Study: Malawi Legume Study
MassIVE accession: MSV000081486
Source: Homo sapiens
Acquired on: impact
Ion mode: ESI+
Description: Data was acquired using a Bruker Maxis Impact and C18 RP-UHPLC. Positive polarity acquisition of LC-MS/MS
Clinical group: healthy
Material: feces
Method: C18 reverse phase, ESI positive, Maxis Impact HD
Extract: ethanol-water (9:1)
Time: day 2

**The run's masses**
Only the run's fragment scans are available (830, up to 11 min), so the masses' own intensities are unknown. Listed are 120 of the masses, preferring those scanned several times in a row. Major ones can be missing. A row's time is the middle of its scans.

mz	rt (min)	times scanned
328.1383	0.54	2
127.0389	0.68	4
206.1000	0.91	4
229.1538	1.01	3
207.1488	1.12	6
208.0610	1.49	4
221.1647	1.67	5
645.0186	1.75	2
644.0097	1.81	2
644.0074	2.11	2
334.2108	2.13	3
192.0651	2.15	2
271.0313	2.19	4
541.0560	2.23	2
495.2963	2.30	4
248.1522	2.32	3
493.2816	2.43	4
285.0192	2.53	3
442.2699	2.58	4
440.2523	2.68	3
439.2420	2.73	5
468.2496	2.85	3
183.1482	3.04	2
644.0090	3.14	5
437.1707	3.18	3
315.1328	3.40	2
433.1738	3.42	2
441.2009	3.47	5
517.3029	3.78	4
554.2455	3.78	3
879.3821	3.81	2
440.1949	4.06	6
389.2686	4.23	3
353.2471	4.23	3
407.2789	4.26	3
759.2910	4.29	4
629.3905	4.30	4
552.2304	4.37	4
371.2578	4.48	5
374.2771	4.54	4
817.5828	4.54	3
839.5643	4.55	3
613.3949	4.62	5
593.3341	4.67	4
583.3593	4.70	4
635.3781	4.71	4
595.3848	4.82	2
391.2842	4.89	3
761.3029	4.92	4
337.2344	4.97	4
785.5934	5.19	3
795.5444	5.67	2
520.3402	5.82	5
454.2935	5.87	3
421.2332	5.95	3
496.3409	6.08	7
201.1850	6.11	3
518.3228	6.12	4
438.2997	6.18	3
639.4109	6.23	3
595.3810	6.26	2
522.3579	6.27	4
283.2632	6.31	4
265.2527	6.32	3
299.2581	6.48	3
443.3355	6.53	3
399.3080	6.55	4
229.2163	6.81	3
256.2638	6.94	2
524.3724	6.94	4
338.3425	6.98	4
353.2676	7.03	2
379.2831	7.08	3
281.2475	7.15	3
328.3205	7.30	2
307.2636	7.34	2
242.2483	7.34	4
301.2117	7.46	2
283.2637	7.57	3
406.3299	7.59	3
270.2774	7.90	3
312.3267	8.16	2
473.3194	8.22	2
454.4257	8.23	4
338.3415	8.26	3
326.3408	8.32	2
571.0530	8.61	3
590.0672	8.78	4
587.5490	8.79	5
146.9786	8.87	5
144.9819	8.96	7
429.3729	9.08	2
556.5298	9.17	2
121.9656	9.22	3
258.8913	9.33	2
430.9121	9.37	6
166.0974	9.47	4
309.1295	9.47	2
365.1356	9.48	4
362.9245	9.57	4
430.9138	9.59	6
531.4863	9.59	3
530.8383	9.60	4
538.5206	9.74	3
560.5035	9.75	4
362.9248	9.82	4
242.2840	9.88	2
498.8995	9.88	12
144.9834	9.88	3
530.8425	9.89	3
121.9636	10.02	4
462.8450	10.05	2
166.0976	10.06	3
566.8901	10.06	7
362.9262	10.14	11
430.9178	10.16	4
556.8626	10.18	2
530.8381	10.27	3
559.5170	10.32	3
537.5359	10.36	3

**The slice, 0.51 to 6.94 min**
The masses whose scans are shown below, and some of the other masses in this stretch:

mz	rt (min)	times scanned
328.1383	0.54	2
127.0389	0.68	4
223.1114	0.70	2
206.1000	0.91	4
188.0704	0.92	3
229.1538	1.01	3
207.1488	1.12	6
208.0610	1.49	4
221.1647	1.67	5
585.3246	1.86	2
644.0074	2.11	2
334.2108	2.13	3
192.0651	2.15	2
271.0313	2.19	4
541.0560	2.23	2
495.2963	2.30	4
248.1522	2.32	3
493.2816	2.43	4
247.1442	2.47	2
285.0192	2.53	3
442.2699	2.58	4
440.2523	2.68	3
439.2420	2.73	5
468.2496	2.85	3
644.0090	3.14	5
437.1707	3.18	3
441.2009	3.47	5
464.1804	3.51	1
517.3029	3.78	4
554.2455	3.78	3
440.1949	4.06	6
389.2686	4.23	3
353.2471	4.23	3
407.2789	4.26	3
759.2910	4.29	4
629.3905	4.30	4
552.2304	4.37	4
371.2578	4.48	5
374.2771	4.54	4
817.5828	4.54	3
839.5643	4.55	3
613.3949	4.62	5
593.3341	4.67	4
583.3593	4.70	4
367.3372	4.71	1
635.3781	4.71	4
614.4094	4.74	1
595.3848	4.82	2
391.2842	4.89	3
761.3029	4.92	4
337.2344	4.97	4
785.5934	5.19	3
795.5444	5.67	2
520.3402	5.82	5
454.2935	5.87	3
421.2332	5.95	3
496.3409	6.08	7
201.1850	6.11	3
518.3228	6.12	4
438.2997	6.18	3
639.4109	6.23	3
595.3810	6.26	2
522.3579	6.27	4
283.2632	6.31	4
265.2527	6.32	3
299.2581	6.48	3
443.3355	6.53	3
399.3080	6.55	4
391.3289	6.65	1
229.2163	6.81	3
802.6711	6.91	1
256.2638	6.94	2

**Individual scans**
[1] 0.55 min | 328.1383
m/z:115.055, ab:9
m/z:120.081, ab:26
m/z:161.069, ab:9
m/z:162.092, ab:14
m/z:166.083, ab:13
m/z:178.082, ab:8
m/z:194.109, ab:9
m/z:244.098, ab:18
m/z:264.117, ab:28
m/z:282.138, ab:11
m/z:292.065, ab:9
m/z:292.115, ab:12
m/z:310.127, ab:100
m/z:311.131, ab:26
Best ion formula, uncertain: C15H22NO7+. Confidence 0.86.
Peak assignments: m/z 115.055 C9H7+; m/z 120.081 C8H10N+; m/z 162.092 C10H12NO+; m/z 244.098 C14H14NO3+; m/z 310.127 C15H20NO6+

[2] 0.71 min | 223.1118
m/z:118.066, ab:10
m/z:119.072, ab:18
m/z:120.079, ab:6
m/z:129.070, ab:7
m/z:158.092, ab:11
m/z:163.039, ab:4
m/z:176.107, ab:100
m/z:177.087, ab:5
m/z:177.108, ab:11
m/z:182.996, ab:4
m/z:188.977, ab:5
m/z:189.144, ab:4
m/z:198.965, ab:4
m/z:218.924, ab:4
Fragments with one fitting formula: 129.070 C10H9+. No confident formula. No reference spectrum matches.

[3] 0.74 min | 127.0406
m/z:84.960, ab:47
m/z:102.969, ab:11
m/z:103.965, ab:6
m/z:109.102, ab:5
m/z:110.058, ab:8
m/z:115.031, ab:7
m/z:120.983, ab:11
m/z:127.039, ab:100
Reads as inorganic or metal-containing ion. Confidence 0.80.

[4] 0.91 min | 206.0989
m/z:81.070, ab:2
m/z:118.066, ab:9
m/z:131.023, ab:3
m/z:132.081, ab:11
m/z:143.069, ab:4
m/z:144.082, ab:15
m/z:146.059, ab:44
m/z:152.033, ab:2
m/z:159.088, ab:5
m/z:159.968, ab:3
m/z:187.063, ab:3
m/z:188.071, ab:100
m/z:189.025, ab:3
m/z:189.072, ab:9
Fragments with one fitting formula: 132.081 C9H10N+, 118.066 C8H8N+. No confident formula. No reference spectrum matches.

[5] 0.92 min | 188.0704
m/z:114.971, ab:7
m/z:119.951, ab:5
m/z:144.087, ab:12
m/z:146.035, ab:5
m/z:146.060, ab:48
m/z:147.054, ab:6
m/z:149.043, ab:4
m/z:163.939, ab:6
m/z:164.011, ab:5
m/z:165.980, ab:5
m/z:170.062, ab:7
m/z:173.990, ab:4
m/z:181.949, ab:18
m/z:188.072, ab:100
Composition C11H10NO2+; not identified further.

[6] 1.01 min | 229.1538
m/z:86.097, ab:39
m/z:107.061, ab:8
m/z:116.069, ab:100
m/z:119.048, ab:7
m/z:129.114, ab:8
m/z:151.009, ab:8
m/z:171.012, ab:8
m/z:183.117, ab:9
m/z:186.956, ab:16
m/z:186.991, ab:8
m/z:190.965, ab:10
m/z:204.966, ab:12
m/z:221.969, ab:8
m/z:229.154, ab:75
Composition C11H21N2O3+; not identified further. A better scan would help confirm this.

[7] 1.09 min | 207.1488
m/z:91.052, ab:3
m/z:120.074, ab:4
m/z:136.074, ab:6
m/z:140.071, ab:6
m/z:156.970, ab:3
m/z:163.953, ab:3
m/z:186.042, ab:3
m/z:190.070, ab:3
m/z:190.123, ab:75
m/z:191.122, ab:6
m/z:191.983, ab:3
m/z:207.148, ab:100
C12H19N2O+; most likely C12H18N2O as [M+H]+. No structure assigned. A better scan would help confirm this. Confidence 0.87.
Peak assignments: m/z 190.123 C12H16NO+; m/z 207.148 precursor

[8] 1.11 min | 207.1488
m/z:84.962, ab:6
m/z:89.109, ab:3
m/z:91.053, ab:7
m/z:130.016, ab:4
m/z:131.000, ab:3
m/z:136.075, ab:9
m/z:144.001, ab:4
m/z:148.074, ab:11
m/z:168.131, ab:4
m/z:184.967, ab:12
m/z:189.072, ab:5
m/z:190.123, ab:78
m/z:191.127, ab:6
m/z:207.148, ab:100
C12H19N2O+; most likely C12H18N2O as [M+H]+. No structure assigned. Confidence 0.93. Class: Benzene and substituted derivatives. A better scan would help confirm this.
Peak assignments: m/z 91.053 C7H7+; m/z 136.075 C8H10NO+; m/z 190.123 C12H16NO+; m/z 207.148 precursor
Possible structures for C12H18N2O [M+H]+ (probability): N-(4-aminobutyl)-2-phenylacetamide, NCCCCNC(=O)Cc1ccccc1 (in silico), p=0.20; something else, p=0.80

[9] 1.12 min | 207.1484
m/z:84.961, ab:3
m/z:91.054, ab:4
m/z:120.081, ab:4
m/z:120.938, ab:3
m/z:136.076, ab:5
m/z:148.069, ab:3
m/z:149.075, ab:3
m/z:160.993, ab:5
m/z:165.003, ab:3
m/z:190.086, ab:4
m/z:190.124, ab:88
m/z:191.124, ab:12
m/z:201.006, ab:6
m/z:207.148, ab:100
C12H19N2O+; most likely C12H18N2O as [M+H]+. No structure assigned. Confidence 0.92. Class: Benzene and substituted derivatives. A better scan would help confirm this.
Peak assignments: m/z 91.054 C7H7+; m/z 120.081 C8H10N+; m/z 136.076 C8H10NO+; m/z 190.124 C12H16NO+; m/z 207.148 precursor
Possible structures for C12H18N2O [M+H]+ (probability): N-(4-aminobutyl)-2-phenylacetamide, NCCCCNC(=O)Cc1ccccc1 (in silico), p=0.20; something else, p=0.80

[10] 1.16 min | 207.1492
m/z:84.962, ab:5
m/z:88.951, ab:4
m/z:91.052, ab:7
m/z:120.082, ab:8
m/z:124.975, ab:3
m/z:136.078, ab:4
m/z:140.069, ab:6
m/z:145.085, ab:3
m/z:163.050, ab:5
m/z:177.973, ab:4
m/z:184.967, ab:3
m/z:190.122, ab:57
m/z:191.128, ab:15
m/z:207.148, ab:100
C12H19N2O+; most likely C12H18N2O as [M+H]+. No structure assigned. A better scan would help confirm this. Confidence 0.92.
Peak assignments: m/z 120.082 C8H10N+; m/z 190.122 C12H16NO+; m/z 207.148 precursor
Possible structures for C12H18N2O [M+H]+ (probability): N-(4-aminobutyl)-2-phenylacetamide, NCCCCNC(=O)Cc1ccccc1 (in silico), p=0.20; something else, p=0.80

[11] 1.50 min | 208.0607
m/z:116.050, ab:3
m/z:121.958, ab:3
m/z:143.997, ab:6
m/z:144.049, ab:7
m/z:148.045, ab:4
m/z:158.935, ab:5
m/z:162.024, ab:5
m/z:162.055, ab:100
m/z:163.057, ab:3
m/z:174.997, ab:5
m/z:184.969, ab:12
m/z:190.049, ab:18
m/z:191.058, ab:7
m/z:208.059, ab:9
C10H10NO4+; most likely C10H9NO4 as [M+H]+. No structure assigned. A better scan would help confirm this. Confidence 0.92.
Peak assignments: m/z 162.055 C9H8NO2+; m/z 190.049 C10H8NO3+; m/z 208.059 precursor

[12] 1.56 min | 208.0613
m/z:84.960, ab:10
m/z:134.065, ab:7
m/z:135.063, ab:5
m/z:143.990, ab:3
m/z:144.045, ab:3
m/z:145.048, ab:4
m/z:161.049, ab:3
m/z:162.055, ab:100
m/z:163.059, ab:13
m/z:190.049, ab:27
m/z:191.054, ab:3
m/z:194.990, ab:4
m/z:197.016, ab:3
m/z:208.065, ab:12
Composition C10H10NO4+; not identified further. A better scan would help confirm this. Confidence 0.94.
Peak assignments: m/z 162.055 C9H8NO2+; m/z 190.049 C10H8NO3+

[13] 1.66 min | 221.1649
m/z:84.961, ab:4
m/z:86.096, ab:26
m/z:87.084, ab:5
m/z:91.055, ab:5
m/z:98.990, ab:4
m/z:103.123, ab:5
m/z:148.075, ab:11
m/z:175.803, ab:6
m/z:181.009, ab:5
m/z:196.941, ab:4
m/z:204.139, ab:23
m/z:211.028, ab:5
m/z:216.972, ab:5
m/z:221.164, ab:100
C13H21N2O+; most likely C13H20N2O as [M+H]+. No structure assigned. A better scan would help confirm this. Confidence 0.92.
Peak assignments: m/z 86.096 C5H12N+; m/z 91.055 C7H7+; m/z 103.123 C5H15N2+; m/z 148.075 C9H10NO+; m/z 204.139 C13H18NO+; m/z 221.164 precursor
Possible structures for C13H20N2O [M+H]+ (probability): N-(5-aminopentyl)-2-phenylacetamide, NCCCCCNC(=O)Cc1ccccc1 (in silico), p=0.11; N-(5-aminopentyl)-4-methylbenzamide, Cc1ccc(C(=O)NCCCCCN)cc1, p=0.08; N-(5-aminopentyl)-2-methylbenzamide, Cc1ccccc1C(=O)NCCCCCN, p=0.03; something else, p=0.78

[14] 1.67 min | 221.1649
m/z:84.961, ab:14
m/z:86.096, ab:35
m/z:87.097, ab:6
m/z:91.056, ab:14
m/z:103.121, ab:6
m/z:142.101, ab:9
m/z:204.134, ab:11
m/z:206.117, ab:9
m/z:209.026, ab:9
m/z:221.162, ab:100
Fragments with one fitting formula: 91.056 C7H7+, 86.096 C5H12N+. No confident formula. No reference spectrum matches.

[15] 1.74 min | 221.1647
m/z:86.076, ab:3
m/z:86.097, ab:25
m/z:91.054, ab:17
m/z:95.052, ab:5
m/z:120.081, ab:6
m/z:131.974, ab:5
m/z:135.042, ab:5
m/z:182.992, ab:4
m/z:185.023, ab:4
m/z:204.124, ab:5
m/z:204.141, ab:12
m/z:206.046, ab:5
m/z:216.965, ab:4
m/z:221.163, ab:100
Tentatively prilocaine, CCCNC(C)C(=O)Nc1ccccc1C or a related isomer (C13H20N2O, [M+H]+).

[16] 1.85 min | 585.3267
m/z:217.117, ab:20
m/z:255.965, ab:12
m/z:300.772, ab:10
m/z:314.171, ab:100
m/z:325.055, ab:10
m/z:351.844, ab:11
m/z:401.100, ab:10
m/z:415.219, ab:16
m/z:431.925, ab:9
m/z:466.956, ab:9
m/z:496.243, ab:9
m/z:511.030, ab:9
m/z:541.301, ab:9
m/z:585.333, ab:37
C26H45N6O9+; most likely C26H44N6O9 as [M+H]+. No structure assigned. A better scan would help confirm this. Confidence 0.90.
Peak assignments: m/z 314.171 C14H24N3O5+; m/z 325.055 C14H13O9+; m/z 415.219 C18H31N4O7+; m/z 541.301 C24H41N6O8+
Possible structures for C26H44N6O9 [M+H]+ (probability): CC(N)C(=O)NC(C(=O)NC(C(=O)N1CCCC1C(=O)N1CCCC1C(=O)NC(C(=O)O)C(C)O)C(C)O)C(C)C (in silico), p=0.14; something else, p=0.86

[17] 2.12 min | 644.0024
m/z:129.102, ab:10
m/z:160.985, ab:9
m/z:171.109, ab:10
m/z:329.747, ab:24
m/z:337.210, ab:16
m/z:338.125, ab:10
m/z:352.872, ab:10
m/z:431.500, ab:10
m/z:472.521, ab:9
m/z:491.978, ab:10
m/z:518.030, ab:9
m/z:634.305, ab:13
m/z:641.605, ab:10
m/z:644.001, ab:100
No confident formula. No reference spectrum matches.

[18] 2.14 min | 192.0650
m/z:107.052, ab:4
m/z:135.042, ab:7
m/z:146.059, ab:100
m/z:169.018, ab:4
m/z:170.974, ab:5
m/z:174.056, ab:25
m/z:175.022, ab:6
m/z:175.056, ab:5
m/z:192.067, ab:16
[M+H]+ of C10H9NO3, probably (2-oxo-2,3-dihydro-1H-indol-3-yl)acetic acid, O=C(O)CC1C(O)=Nc2ccccc21. Confidence 0.76. Class: Indoles and derivatives.
Peak assignments: m/z 146.059 C9H8NO+; m/z 174.056 C10H8NO2+; m/z 192.067 precursor
Possible structures for C10H9NO3 [M+H]+ (probability): (2-oxo-2,3-dihydro-1H-indol-3-yl)acetic acid, O=C(O)CC1C(O)=Nc2ccccc21, p=0.76; 4-hydroxy-1,2-dihydroquinoline-2-carboxylic acid, O=C(O)C1C=C(O)c2ccccc2N1, p=0.03; something else, p=0.21

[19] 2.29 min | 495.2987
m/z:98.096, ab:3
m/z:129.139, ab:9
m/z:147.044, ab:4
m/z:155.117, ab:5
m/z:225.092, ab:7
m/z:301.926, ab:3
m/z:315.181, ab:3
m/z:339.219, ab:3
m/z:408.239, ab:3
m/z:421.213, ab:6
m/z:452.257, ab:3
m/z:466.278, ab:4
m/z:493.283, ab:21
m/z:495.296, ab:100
C28H39N4O4+; most likely C28H38N4O4 as [M+H]+. No structure assigned. A better scan would help confirm this. Confidence 0.91.
Peak assignments: m/z 98.096 C6H12N+; m/z 129.139 C7H17N2+; m/z 147.044 C9H7O2+; m/z 155.117 C8H15N2O+; m/z 225.092 C15H13O2+; m/z 315.181 C17H23N4O2+; m/z 339.219 C20H27N4O+; m/z 421.213 C25H29N2O4+; m/z 452.257 C26H34N3O4+; m/z 495.296 precursor
Possible structures for C28H38N4O4 [M+H]+ (probability): O=C1CC(c2ccc(O)cc2)NCCCNCCCCN(C(=O)C=Cc2ccc(O)cc2)CCCN1, p=0.08; O=C1CC2NCCCNCCCCN(CCCN1)C(=O)CCc1ccc(O)c(c1)Oc1ccc2cc1 (in silico), p=0.08; something else, p=0.84

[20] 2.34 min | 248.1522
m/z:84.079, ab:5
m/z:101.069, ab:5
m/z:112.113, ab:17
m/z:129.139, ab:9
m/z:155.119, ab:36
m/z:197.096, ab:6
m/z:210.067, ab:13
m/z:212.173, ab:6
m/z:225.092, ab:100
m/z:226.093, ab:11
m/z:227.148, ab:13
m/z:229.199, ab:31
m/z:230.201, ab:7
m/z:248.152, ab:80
Fragments with one fitting formula: 155.119 C8H15N2O+, 129.139 C7H17N2+, 112.113 C7H14N+. No confident formula. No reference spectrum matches.

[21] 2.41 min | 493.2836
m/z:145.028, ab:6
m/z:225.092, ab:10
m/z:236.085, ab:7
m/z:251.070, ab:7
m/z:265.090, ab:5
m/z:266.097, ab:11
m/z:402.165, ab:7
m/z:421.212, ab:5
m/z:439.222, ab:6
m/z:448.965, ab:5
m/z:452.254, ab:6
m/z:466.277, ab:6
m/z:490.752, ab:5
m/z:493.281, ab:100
Best ion formula, uncertain: C28H37N4O4+. A better scan would help confirm this.

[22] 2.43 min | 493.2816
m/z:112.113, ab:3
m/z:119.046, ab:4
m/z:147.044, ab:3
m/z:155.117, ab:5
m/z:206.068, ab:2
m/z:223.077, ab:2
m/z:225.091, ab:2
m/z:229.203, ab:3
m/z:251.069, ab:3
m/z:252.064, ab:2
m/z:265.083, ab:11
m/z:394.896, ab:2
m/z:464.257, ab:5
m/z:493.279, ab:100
Tentatively O=C1C2c3cc(ccc3OC2c2ccc(O)cc2)C2CC(O)=NCCCN1CCCCNCCCN2 or a related isomer (C28H36N4O4, [M+H]+). A better scan would help confirm this. Confidence 0.51.
Peak assignments: m/z 112.113 C7H14N+; m/z 119.046 C3H7N2O3+; m/z 147.044 C9H7O2+; m/z 155.117 C8H15N2O+; m/z 225.091 C15H13O2+; m/z 229.203 C11H25N4O+; m/z 252.064 C15H10NO3+; m/z 464.257 C27H34N3O4+; m/z 493.279 precursor
Possible structures for C28H36N4O4 [M+H]+ (probability): O=C1C2c3cc(ccc3OC2c2ccc(O)cc2)C2CC(O)=NCCCN1CCCCNCCCN2, p=0.34; O=C1CC2NCCCNCCCCN(CCCN1)C(=O)C1c3c(cccc32)OC1c1ccc(O)cc1, p=0.10; O=C1CC2NCCCNCCCCN(CCCN1)C(=O)C=Cc1ccc(O)c(c1)Oc1ccc2cc1, p=0.05; something else, p=0.51

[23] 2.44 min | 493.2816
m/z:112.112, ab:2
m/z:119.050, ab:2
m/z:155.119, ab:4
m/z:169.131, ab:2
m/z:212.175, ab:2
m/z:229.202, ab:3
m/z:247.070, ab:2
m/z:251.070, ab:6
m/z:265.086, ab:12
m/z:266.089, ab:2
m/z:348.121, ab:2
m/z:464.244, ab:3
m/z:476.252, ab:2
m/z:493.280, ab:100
Tentatively O=C1C2c3cc(ccc3OC2c2ccc(O)cc2)C2CC(O)=NCCCN1CCCCNCCCN2 or a related isomer (C28H36N4O4, [M+H]+). A better scan would help confirm this. Confidence 0.51.
Peak assignments: m/z 112.112 C7H14N+; m/z 119.050 C8H7O+; m/z 155.119 C8H15N2O+; m/z 212.175 C11H22N3O+; m/z 229.202 C11H25N4O+; m/z 247.070 C12H11N2O4+; m/z 251.070 C16H11O3+; m/z 265.086 C17H13O3+; m/z 348.121 C21H18NO4+; m/z 476.252 C28H34N3O4+; m/z 493.280 precursor
Possible structures for C28H36N4O4 [M+H]+ (probability): O=C1C2c3cc(ccc3OC2c2ccc(O)cc2)C2CC(O)=NCCCN1CCCCNCCCN2, p=0.34; O=C1CC2NCCCNCCCCN(CCCN1)C(=O)C1c3c(cccc32)OC1c1ccc(O)cc1, p=0.10; O=C1CC2NCCCNCCCCN(CCCN1)C(=O)C=Cc1ccc(O)c(c1)Oc1ccc2cc1, p=0.05; something else, p=0.51

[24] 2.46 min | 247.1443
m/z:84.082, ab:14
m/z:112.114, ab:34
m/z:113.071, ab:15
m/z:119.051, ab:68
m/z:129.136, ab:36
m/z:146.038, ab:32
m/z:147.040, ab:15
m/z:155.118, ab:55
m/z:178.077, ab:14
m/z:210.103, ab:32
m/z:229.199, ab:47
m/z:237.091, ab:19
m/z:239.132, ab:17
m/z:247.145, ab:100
Best ion formula, uncertain: C14H19N2O2+. A better scan would help confirm this.

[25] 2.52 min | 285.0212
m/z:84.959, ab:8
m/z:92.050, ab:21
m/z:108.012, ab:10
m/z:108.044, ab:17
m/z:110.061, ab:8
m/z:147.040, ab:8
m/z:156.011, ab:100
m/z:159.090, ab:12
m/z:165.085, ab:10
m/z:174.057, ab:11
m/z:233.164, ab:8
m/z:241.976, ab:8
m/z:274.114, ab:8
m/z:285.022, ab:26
Tentatively Sulfachloropyridazine, Nc1ccc(S(=O)(=O)Nc2ccc(Cl)nn2)cc1 (C10H9ClN4O2S, [M+H]+). Confidence 0.56.
Peak assignments: m/z 92.050 C6H6N+; m/z 108.012 C2H6NO2S+; m/z 108.044 C6H6NO+; m/z 110.061 C6H8NO+; m/z 156.011 C6H6NO2S+; m/z 285.022 precursor
Possible structures for C10H9ClN4O2S [M+H]+ (probability): Sulfachloropyridazine, Nc1ccc(S(=O)(=O)Nc2ccc(Cl)nn2)cc1, p=0.56; Sulfaclozine, Nc1ccc(S(=O)(=O)Nc2cncc(Cl)n2)cc1, p=0.25; something else, p=0.19

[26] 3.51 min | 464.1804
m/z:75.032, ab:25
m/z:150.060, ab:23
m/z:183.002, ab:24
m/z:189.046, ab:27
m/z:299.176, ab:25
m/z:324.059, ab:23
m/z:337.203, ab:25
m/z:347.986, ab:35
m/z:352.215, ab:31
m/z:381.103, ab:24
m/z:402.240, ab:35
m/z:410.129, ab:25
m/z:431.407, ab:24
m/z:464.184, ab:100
Best ion formula, uncertain: C23H27N3NaO6+. This ion alone may not settle the call.

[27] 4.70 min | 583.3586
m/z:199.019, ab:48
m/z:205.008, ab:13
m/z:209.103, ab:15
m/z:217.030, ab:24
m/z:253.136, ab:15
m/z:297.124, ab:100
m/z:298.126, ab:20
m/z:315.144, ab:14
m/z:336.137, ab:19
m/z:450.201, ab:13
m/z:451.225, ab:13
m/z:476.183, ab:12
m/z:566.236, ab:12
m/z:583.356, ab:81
Best ion formula, uncertain: C33H52NaO7+. This ion alone may not settle the call.

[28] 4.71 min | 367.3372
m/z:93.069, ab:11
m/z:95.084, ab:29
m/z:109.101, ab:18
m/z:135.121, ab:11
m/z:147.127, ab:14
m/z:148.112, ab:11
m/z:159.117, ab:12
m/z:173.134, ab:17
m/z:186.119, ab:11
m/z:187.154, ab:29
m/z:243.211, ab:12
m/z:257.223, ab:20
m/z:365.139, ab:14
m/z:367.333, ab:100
Fragments with one fitting formula: 159.117 C12H15+, 148.112 C10H14N+, 109.101 C8H13+. No confident formula. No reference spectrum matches.

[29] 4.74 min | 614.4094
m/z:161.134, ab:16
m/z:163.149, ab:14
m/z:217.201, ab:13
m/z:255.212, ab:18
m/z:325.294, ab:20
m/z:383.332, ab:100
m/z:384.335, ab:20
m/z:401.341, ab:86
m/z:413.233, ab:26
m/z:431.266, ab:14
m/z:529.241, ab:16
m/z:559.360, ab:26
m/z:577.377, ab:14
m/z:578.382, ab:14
Fragments with one fitting formula: 163.149 C12H19+. No confident formula. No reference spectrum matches.

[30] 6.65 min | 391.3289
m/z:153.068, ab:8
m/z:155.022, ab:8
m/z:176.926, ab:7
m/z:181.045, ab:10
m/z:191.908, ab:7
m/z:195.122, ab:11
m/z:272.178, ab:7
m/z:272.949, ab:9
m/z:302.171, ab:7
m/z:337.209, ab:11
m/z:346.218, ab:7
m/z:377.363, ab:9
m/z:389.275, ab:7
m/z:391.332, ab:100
Composition C22H44N2NaO2+; not identified further. This ion alone may not settle the call.

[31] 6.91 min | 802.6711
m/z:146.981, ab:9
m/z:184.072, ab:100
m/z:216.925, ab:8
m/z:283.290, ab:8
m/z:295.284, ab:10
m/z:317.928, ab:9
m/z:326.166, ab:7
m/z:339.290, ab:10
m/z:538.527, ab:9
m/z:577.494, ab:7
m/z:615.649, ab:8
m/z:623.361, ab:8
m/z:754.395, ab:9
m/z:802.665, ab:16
Tentatively the lipid PC O-38:1 (C46H92NO7P, [M+H]+). Confidence 0.58.
Peak assignments: m/z 184.072 C5H15NO4P+; m/z 339.290 C21H39O3+; m/z 577.494 C33H70O5P+; m/z 802.665 precursor

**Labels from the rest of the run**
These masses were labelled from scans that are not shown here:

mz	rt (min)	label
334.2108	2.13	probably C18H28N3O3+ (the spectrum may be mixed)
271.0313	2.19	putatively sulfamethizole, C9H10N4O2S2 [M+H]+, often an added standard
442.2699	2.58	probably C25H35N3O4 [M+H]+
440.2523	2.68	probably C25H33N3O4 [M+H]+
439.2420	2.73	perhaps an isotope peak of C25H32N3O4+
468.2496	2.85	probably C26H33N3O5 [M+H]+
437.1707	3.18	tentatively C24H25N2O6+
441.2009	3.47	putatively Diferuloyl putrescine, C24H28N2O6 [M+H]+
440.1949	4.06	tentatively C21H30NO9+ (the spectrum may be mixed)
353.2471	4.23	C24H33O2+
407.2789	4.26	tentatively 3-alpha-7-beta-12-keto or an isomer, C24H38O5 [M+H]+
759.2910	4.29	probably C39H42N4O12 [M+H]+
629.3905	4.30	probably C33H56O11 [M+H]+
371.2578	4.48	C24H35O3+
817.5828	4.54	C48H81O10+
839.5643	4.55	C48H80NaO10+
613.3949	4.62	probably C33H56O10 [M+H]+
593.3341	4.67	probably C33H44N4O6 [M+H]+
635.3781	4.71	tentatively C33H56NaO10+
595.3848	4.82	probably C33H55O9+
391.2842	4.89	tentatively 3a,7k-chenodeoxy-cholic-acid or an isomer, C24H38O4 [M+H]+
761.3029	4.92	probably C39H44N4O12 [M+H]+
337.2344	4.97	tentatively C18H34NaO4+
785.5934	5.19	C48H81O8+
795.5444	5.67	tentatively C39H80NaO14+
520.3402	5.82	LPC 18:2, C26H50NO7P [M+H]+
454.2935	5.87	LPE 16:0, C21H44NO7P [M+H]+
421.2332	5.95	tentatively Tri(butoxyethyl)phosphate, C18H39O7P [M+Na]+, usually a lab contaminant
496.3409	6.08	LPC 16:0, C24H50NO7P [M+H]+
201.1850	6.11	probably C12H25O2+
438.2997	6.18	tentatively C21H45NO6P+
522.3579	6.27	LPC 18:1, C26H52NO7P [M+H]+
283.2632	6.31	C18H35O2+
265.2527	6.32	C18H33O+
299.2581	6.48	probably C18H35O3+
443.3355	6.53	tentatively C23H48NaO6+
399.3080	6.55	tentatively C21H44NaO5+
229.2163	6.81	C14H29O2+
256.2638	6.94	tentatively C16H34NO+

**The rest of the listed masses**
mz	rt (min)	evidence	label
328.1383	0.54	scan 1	tentatively C15H22NO7+
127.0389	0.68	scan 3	probably an inorganic or metal-containing ion
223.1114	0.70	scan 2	no label
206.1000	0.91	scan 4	no label
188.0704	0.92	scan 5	probably C11H10NO2+
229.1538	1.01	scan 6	probably C11H21N2O3+
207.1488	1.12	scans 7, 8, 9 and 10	probably C12H18N2O [M+H]+
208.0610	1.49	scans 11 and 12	probably C10H9NO4 [M+H]+
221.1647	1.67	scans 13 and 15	tentatively prilocaine or an isomer, C13H20N2O [M+H]+
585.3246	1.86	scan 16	probably C26H44N6O9 [M+H]+
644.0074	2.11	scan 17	no label
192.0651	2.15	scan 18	likely (2-oxo-2,3-dihydro-1H-indol-3-yl)acetic acid, C10H9NO3 [M+H]+
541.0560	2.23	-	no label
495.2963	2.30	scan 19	probably C28H38N4O4 [M+H]+
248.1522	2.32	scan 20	no label
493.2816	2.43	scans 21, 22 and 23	tentatively O=C1C2c3cc(ccc3OC2c2ccc(O)cc2)C2CC(O)=NCCCN1CCCCNCCCN2 or an isomer, C28H36N4O4 [M+H]+
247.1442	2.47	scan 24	tentatively C14H19N2O2+
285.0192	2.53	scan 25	tentatively Sulfachloropyridazine, C10H9ClN4O2S [M+H]+, often an added standard
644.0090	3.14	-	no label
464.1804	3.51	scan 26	tentatively C23H27N3NaO6+
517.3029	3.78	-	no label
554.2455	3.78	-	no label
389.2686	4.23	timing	probably [M+H-H2O]+ of the molecule that gives 407.2789 (tentatively 3-alpha-7-beta-12-keto or an isomer)
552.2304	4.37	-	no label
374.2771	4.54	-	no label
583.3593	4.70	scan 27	tentatively C33H52NaO7+
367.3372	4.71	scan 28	no label
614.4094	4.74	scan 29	no label
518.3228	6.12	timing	probably [M+Na]+ of the molecule that gives 496.3409 (LPC 16:0)
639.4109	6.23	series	likely a PEG-type polymer or detergent, in a series with steps of C2H4O
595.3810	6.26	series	likely a PEG-type polymer or detergent, in a series with steps of C2H4O
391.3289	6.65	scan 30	probably C22H44N2NaO2+
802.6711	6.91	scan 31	tentatively PC O-38:1, C46H92NO7P [M+H]+

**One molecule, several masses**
- At 4.26 min, 2 masses probably come from one molecule, tentatively 3-alpha-7-beta-12-keto or an isomer (C24H38O5): 407.2789 [M+H]+ and 389.2686 [M+H-H2O]+.
- At 6.08 min, 2 masses probably come from one molecule, LPC 16:0 (C24H50NO7P): 496.3409 [M+H]+ and 518.3228 [M+Na]+.